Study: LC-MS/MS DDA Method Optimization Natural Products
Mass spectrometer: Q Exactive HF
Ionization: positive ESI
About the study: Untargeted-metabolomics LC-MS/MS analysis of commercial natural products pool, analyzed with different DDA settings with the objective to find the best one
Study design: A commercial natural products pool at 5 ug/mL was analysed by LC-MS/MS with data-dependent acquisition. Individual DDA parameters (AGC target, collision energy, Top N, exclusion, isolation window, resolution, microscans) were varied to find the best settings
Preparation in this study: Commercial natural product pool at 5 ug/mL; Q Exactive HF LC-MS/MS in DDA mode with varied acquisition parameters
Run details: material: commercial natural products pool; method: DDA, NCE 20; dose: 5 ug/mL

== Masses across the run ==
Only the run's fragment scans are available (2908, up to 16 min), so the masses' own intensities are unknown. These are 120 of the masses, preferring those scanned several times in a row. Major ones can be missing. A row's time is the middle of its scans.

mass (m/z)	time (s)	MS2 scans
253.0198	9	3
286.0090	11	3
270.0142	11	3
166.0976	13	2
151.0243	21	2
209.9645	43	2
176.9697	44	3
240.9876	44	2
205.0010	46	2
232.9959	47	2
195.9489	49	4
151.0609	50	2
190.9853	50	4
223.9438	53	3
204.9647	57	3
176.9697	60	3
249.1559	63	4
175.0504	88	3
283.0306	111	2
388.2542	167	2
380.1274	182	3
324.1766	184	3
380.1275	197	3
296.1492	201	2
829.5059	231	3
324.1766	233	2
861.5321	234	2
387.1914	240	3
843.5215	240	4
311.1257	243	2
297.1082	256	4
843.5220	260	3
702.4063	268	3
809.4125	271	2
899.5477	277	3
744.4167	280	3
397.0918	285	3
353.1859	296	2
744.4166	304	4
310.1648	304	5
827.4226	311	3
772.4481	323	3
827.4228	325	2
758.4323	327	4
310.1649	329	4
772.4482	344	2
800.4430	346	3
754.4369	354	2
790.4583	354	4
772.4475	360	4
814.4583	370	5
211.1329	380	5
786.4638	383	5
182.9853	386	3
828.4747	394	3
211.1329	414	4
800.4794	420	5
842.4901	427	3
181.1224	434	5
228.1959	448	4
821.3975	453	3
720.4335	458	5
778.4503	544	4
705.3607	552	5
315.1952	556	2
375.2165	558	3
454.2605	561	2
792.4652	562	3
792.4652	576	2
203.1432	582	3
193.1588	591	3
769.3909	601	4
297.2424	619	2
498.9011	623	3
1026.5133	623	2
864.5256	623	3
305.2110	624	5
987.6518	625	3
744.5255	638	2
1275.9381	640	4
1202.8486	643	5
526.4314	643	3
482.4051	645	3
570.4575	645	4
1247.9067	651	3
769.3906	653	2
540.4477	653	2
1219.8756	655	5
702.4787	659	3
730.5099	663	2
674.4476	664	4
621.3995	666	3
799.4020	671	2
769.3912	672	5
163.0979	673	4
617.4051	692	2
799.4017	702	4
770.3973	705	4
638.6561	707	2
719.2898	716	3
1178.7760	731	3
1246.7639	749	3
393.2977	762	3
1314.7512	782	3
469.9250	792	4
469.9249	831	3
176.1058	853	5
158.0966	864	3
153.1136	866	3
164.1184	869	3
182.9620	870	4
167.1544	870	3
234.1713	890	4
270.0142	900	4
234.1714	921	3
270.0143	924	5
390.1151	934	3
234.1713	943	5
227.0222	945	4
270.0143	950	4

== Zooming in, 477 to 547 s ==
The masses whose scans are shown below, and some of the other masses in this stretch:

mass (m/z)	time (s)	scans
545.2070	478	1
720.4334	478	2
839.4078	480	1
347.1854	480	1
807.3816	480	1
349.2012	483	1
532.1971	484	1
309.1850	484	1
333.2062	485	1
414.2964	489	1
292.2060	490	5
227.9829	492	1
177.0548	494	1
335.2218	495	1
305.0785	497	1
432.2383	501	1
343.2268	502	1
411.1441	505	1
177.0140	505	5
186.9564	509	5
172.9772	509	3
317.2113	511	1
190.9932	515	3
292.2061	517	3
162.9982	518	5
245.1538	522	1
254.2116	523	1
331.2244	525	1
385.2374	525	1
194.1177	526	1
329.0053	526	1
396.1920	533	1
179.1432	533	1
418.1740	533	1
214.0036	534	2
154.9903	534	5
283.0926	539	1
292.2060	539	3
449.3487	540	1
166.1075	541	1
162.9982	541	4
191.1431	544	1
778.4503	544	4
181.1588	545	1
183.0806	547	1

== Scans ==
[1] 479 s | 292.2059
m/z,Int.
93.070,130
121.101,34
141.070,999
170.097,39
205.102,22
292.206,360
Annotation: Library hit: Terbinafine; C21H25N; [M+H]+; CN(CC=CC#CC(C)(C)C)Cc1cccc2ccccc12.
Peak assignments:
  m/z 93.070 C7H9+
  m/z 121.101 C9H13+ (piece *CC=CC#CC(C)(C)C)
  m/z 141.070 C11H9+ (piece *Cc1cccc2ccccc12)
  m/z 170.097 C12H12N+ (piece *N(C)Cc1cccc2ccccc12)
  m/z 205.102 C16H13+
  m/z 292.206 precursor

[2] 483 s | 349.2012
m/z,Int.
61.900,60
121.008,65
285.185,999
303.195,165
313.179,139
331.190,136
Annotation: Likely formula C20H28O5 ([M+H]+, ion C20H29O5+).
Peak assignments:
  m/z 285.185 C19H25O2+
  m/z 303.195 C19H27O3+
  m/z 313.179 C20H25O3+

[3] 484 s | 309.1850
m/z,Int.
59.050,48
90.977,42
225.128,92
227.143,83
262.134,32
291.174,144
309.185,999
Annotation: Composition C21H25O2+; not identified further.
Structure candidates for C21H24O2 [M+H]+, most likely first:
  Gestrinone, C#CC1(O)CCC2C3=C(C=CC21CC)C1=C(CC3)CC(=O)CC1: 0.11
  none of these: 0.89
Peak assignments:
  m/z 59.050 C3H7O+
  m/z 225.128 C16H17O+
  m/z 227.143 C16H19O+
  m/z 291.174 C21H23O+
  m/z 309.185 precursor

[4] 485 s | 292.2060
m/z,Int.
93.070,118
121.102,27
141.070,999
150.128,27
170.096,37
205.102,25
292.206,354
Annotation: Terbinafine, C21H25N, [M+H]+, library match (level 2). SMILES CN(CC=CC#CC(C)(C)C)Cc1cccc2ccccc12. Compound class: Benzenoids > Naphthalenes.
Peak assignments:
  m/z 93.070 C7H9+
  m/z 141.070 C11H9+ (piece *Cc1cccc2ccccc12)
  m/z 150.128 C10H16N+ (piece *N(C)CC=CC#CC(C)(C)C)
  m/z 170.096 C12H12N+ (piece *N(C)Cc1cccc2ccccc12)
  m/z 205.102 C16H13+
  m/z 292.206 precursor

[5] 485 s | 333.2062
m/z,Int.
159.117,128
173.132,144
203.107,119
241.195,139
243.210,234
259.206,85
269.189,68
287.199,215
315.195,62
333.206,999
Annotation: Likely formula C20H28O4 ([M+H]+, ion C20H29O4+).
Peak assignments:
  m/z 159.117 C12H15+
  m/z 173.132 C13H17+
  m/z 203.107 C13H15O2+
  m/z 241.195 C18H25+
  m/z 259.206 C18H27O+
  m/z 315.195 C20H27O3+
  m/z 333.206 precursor

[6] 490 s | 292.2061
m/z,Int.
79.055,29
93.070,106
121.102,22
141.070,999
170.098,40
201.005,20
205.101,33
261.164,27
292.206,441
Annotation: Composition C21H26N+; not identified further. Class: Naphthalenes.
Peak assignments:
  m/z 93.070 C7H9+
  m/z 141.070 C11H9+
  m/z 292.206 precursor

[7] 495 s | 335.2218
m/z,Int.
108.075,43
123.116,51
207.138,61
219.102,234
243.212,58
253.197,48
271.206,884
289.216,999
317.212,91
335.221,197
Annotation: Likely formula C20H30O4 ([M+H]+, ion C20H31O4+).
Structure candidates for C20H30O4 [M+H]+, most likely first:
  Agathic acid, C=C1CCC2C(C)(C(=O)O)CCCC2(C)C1CCC(C)=CC(=O)O: 0.45
  C=CC1(C)CC(O)C2(CCC3C(C)(C(=O)O)CCCC3(C)C2=O)C1: 0.11
  CC1(C(=O)O)CCCC2(C)C3CCC4CC3(CCC12)CC4C(=O)O: 0.07
  none of these: 0.37
Peak assignments:
  m/z 123.116 C9H15+
  m/z 207.138 C13H19O2+
  m/z 219.102 C13H15O3+
  m/z 243.212 C18H27+
  m/z 271.206 C19H27O+
  m/z 289.216 C19H29O2+
  m/z 317.212 C20H29O3+
  m/z 335.221 precursor

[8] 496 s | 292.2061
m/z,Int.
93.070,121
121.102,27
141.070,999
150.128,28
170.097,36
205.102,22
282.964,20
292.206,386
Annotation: Composition C21H26N+; not identified further.
Peak assignments:
  m/z 93.070 C7H9+
  m/z 141.070 C11H9+
  m/z 292.206 precursor

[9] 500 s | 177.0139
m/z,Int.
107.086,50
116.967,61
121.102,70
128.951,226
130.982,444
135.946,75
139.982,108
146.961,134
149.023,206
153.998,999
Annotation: Reads as inorganic or metal-containing ion.

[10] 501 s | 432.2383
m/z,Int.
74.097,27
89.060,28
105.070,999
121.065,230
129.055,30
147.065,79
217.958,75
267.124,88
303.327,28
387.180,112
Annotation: Tentative composition C24H34NO6+.
Peak assignments:
  m/z 105.070 C8H9+
  m/z 121.065 C8H9O+
  m/z 147.065 C6H11O4+
  m/z 267.124 C14H19O5+
  m/z 387.180 C22H27O6+

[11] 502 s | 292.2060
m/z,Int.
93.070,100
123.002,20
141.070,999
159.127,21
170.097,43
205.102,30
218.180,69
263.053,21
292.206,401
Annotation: Composition C21H26N+; not identified further. Class: Naphthalenes.
Peak assignments:
  m/z 93.070 C7H9+
  m/z 141.070 C11H9+
  m/z 170.097 C12H12N+
  m/z 292.206 precursor

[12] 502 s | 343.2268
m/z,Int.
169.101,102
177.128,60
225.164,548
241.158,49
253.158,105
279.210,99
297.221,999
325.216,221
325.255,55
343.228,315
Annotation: Composition C22H31O3+; not identified further.
Peak assignments:
  m/z 169.101 C13H13+
  m/z 177.128 C12H17O+
  m/z 225.164 C17H21+
  m/z 297.221 C21H29O+
  m/z 325.216 C22H29O2+
  m/z 343.228 precursor

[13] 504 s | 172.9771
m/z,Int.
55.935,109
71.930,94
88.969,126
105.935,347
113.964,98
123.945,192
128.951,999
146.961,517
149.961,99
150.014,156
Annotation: Reads as inorganic or metal-containing ion.

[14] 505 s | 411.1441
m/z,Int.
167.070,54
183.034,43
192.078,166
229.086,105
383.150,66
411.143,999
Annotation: Likely formula C23H22O7 ([M+H]+, ion C23H23O7+). Class: Isoflavonoids.
Peak assignments:
  m/z 167.070 C9H11O3+
  m/z 192.078 C11H12O3+•
  m/z 229.086 C14H13O3+
  m/z 383.150 C22H23O6+
  m/z 411.143 precursor

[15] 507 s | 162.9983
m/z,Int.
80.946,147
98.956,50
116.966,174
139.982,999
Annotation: Reads as inorganic or metal-containing ion.

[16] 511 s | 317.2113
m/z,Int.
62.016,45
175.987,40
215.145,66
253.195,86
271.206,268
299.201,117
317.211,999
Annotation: Composition C20H29O3+; not identified further.
Peak assignments:
  m/z 253.195 C19H25+
  m/z 271.206 C19H27O+
  m/z 299.201 C20H27O2+
  m/z 317.211 precursor

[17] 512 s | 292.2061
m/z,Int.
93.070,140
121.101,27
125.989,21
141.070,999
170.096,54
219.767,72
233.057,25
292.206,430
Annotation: Composition C21H26N+; not identified further. Class: Naphthalenes.
Peak assignments:
  m/z 93.070 C7H9+
  m/z 141.070 C11H9+
  m/z 170.096 C12H12N+
  m/z 292.206 precursor

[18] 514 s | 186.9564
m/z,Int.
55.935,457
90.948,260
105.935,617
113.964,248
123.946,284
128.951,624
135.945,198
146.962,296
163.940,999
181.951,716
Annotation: Reads as inorganic or metal-containing ion.

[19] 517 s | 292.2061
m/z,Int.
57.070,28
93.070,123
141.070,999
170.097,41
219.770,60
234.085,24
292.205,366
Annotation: Composition C21H26N+; not identified further. Class: Naphthalenes.
Peak assignments:
  m/z 93.070 C7H9+
  m/z 141.070 C11H9+
  m/z 170.097 C12H12N+
  m/z 292.205 precursor

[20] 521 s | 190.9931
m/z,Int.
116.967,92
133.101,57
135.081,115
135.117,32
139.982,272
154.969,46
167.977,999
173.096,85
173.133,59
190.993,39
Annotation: Reads as inorganic or metal-containing ion.

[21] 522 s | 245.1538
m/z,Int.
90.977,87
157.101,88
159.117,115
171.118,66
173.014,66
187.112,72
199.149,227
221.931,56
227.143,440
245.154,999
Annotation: Composition C16H21O2+; not identified further.
Peak assignments:
  m/z 157.101 C12H13+
  m/z 159.117 C12H15+
  m/z 187.112 C13H15O+
  m/z 199.149 C15H19+
  m/z 227.143 C16H19O+
  m/z 245.154 precursor

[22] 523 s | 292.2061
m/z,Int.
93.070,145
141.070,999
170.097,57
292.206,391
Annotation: Composition C21H26N+; not identified further. Class: Naphthalenes.
Peak assignments:
  m/z 93.070 C7H9+
  m/z 141.070 C11H9+
  m/z 170.097 C12H12N+
  m/z 292.206 precursor

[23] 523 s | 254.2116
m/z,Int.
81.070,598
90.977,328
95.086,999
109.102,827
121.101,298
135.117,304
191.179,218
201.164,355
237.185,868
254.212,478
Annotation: Composition C15H28NO2+; not identified further.
Peak assignments:
  m/z 81.070 C6H9+
  m/z 95.086 C7H11+
  m/z 109.102 C8H13+
  m/z 121.101 C9H13+
  m/z 135.117 C10H15+
  m/z 191.179 C14H23+
  m/z 201.164 C15H21+
  m/z 237.185 C15H25O2+
  m/z 254.212 precursor

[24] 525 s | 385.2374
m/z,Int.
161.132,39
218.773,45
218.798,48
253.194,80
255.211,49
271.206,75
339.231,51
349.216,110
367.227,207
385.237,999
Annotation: Likely formula C24H32O4 ([M+H]+, ion C24H33O4+). Class: Steroids and steroid derivatives.
Structure candidates for C24H32O4 [M+H]+, most likely first:
  Resibufogenin, CC12CCC(O)CC1CCC1C2CCC2(C)C(c3ccc(=O)oc3)CC3OC312: 0.39
  Scillarenin, CC12CCC(O)C=C1CCC1C2CCC2(C)C(c3ccc(=O)oc3)CCC12O: 0.17
  CC12CCC(O)CC1CCC1C2CCC2(C)C(c3ccoc(=O)c3)CC(=O)C12: 0.05
  none of these: 0.39
Peak assignments:
  m/z 161.132 C12H17+
  m/z 255.211 C19H27+
  m/z 271.206 C19H27O+
  m/z 349.216 C24H29O2+
  m/z 367.227 C24H31O3+
  m/z 385.237 precursor

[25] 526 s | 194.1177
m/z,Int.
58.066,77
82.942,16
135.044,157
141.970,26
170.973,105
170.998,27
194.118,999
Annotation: Likely formula C11H15NO2 ([M+H]+, ion C11H16NO2+). A better scan would help confirm this.
Structure candidates for C11H15NO2 [M+H]+, most likely first:
  1,3-Benzodioxolylbutanamine, CCC(N)Cc1ccc2c(c1)OCO2: 0.12
  none of these: 0.88
Peak assignments:
  m/z 58.066 C3H8N+
  m/z 135.044 C8H7O2+
  m/z 194.118 precursor

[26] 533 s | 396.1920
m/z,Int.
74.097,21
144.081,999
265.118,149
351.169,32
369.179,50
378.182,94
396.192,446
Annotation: Likely formula C22H25N3O4 ([M+H]+, ion C22H26N3O4+).
Peak assignments:
  m/z 144.081 C10H10N+
  m/z 265.118 C13H17N2O4+
  m/z 378.182 C22H24N3O3+
  m/z 396.192 precursor

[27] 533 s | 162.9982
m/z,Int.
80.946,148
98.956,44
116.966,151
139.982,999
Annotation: Reads as inorganic or metal-containing ion.

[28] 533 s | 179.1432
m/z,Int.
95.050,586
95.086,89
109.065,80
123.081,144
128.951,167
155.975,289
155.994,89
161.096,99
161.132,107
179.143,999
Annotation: Composition C12H19O+; not identified further.
Structure candidates for C12H18O [M+H]+, most likely first:
  CCCCCCCC1=CC=CC1=O (in silico): 0.07
  3a,7,7-trimethyl-4,5,6,7a-tetrahydroinden-1-one, CC1(C)CCCC2(C)C=CC(=O)C12: 0.03
  none of these: 0.90
Peak assignments:
  m/z 95.050 C6H7O+
  m/z 95.086 C7H11+
  m/z 109.065 C7H9O+
  m/z 123.081 C8H11O+
  m/z 161.132 C12H17+
  m/z 179.143 precursor

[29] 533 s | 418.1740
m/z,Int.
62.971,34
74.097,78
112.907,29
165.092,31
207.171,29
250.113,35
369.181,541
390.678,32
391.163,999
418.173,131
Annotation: Appears at about the same time as scan 26, and together they fit one molecule, C22H25N3O4, as [M+H]+ there and [M+Na]+ here. That would make the ion C22H25N3NaO4+.
Peak assignments:
  m/z 74.097 C4H12N+
  m/z 369.181 C21H25N2O4+
  m/z 391.163 C21H24N2NaO4+
  m/z 418.173 precursor

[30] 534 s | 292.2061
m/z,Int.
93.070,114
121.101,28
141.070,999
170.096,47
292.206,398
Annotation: Composition C21H26N+; not identified further. Class: Naphthalenes.
Peak assignments:
  m/z 93.070 C7H9+
  m/z 141.070 C11H9+
  m/z 170.096 C12H12N+
  m/z 292.206 precursor

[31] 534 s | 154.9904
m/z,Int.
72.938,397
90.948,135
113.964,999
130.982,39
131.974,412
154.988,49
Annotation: Reads as inorganic or metal-containing ion.

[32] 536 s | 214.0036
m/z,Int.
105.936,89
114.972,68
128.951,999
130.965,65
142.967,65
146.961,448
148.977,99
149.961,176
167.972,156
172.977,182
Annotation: Reads as inorganic or metal-containing ion.

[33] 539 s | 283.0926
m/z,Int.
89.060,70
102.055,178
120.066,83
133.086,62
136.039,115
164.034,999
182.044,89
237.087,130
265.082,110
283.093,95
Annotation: [M+H]+ of C12H14N2O6; a weak lead is N-(3-formamido-2-hydroxybenzoyl)-l-threonine, CC(O)C(NC(=O)c1cccc(NC=O)c1O)C(=O)O or something close to it. Class: Benzene and substituted derivatives.
Structure candidates for C12H14N2O6 [M+H]+, most likely first:
  N-(3-formamido-2-hydroxybenzoyl)-l-threonine, CC(O)C(NC(=O)c1cccc(NC=O)c1O)C(=O)O: 0.29
  COC(=O)C(CO)NC(=O)c1cccc(NC=O)c1O: 0.11
  CC(OC(=O)c1cccc(NC=O)c1O)C(N)C(=O)O (in silico): 0.04
  none of these: 0.56
Peak assignments:
  m/z 89.060 C4H9O2+
  m/z 102.055 C4H8NO2+
  m/z 120.066 C4H10NO3+
  m/z 136.039 C7H6NO2+
  m/z 164.034 C8H6NO3+
  m/z 182.044 C8H8NO4+
  m/z 237.087 C11H13N2O4+
  m/z 265.082 C12H13N2O5+
  m/z 283.093 precursor

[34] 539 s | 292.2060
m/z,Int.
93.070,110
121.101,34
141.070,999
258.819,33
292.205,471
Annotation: Composition C21H26N+; not identified further.
Peak assignments:
  m/z 93.070 C7H9+
  m/z 141.070 C11H9+
  m/z 292.205 precursor

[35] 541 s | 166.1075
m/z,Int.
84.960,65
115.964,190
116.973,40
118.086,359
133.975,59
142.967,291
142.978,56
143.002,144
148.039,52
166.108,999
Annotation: Composition C6H16NO4+; not identified further.

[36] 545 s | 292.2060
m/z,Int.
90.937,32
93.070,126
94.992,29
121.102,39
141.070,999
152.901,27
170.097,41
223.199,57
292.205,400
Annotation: Composition C21H26N+; not identified further. Class: Naphthalenes.
Peak assignments:
  m/z 93.070 C7H9+
  m/z 141.070 C11H9+
  m/z 170.097 C12H12N+
  m/z 292.205 precursor

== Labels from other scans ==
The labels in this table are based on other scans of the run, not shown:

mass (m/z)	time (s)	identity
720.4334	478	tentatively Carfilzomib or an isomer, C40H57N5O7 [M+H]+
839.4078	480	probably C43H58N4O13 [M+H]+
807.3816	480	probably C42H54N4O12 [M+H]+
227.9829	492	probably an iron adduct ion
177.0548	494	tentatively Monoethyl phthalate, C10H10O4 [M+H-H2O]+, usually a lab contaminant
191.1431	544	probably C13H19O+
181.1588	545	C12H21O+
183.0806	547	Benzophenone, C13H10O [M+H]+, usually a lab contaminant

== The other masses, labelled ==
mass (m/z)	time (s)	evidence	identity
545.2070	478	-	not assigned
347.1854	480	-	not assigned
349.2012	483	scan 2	probably C20H28O5 [M+H]+
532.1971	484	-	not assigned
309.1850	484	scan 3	C21H25O2+
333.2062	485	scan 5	probably C20H28O4 [M+H]+
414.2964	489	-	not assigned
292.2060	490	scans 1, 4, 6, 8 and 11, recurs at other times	putatively Terbinafine, C21H25N [M+H]+ (perhaps background, or a peak's tail)
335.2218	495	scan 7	probably C20H30O4 [M+H]+
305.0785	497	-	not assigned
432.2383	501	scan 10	tentatively C24H34NO6+
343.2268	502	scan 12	C22H31O3+
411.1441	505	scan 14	probably C23H22O7 [M+H]+
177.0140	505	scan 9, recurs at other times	probably an inorganic or metal-containing ion (perhaps background, or a peak's tail)
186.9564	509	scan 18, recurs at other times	probably an inorganic or metal-containing ion (perhaps background, or a peak's tail)
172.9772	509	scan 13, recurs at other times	probably an inorganic or metal-containing ion (perhaps background, or a peak's tail)
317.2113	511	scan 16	C20H29O3+
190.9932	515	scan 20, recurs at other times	probably an inorganic or metal-containing ion (perhaps background, or a peak's tail)
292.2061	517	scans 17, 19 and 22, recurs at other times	C21H26N+ (perhaps background, or a peak's tail)
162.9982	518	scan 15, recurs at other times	probably an inorganic or metal-containing ion (perhaps background, or a peak's tail)
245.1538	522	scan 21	C16H21O2+
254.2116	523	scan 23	C15H28NO2+
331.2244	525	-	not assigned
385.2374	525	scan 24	probably C24H32O4 [M+H]+
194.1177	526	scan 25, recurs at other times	probably C11H15NO2 [M+H]+ (perhaps background, or a peak's tail)
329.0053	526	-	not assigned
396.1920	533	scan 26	probably C22H25N3O4 [M+H]+
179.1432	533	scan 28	C12H19O+
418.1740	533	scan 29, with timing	probably [M+Na]+ of the molecule that gives 396.1920 (C22H25N3O4)
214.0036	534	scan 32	probably an inorganic or metal-containing ion
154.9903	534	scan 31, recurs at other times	probably an inorganic or metal-containing ion (perhaps background, or a peak's tail)
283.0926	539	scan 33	tentatively N-(3-formamido-2-hydroxybenzoyl)-l-threonine or an isomer, C12H14N2O6 [M+H]+
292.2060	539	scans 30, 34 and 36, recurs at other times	C21H26N+ (perhaps background, or a peak's tail)
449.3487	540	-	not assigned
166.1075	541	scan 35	probably C6H16NO4+
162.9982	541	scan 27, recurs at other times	probably an inorganic or metal-containing ion (perhaps background, or a peak's tail)
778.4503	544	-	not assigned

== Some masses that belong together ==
- At 533 s, 2 masses probably come from one molecule, C22H25N3O4: 396.1920 [M+H]+ and 418.1740 [M+Na]+.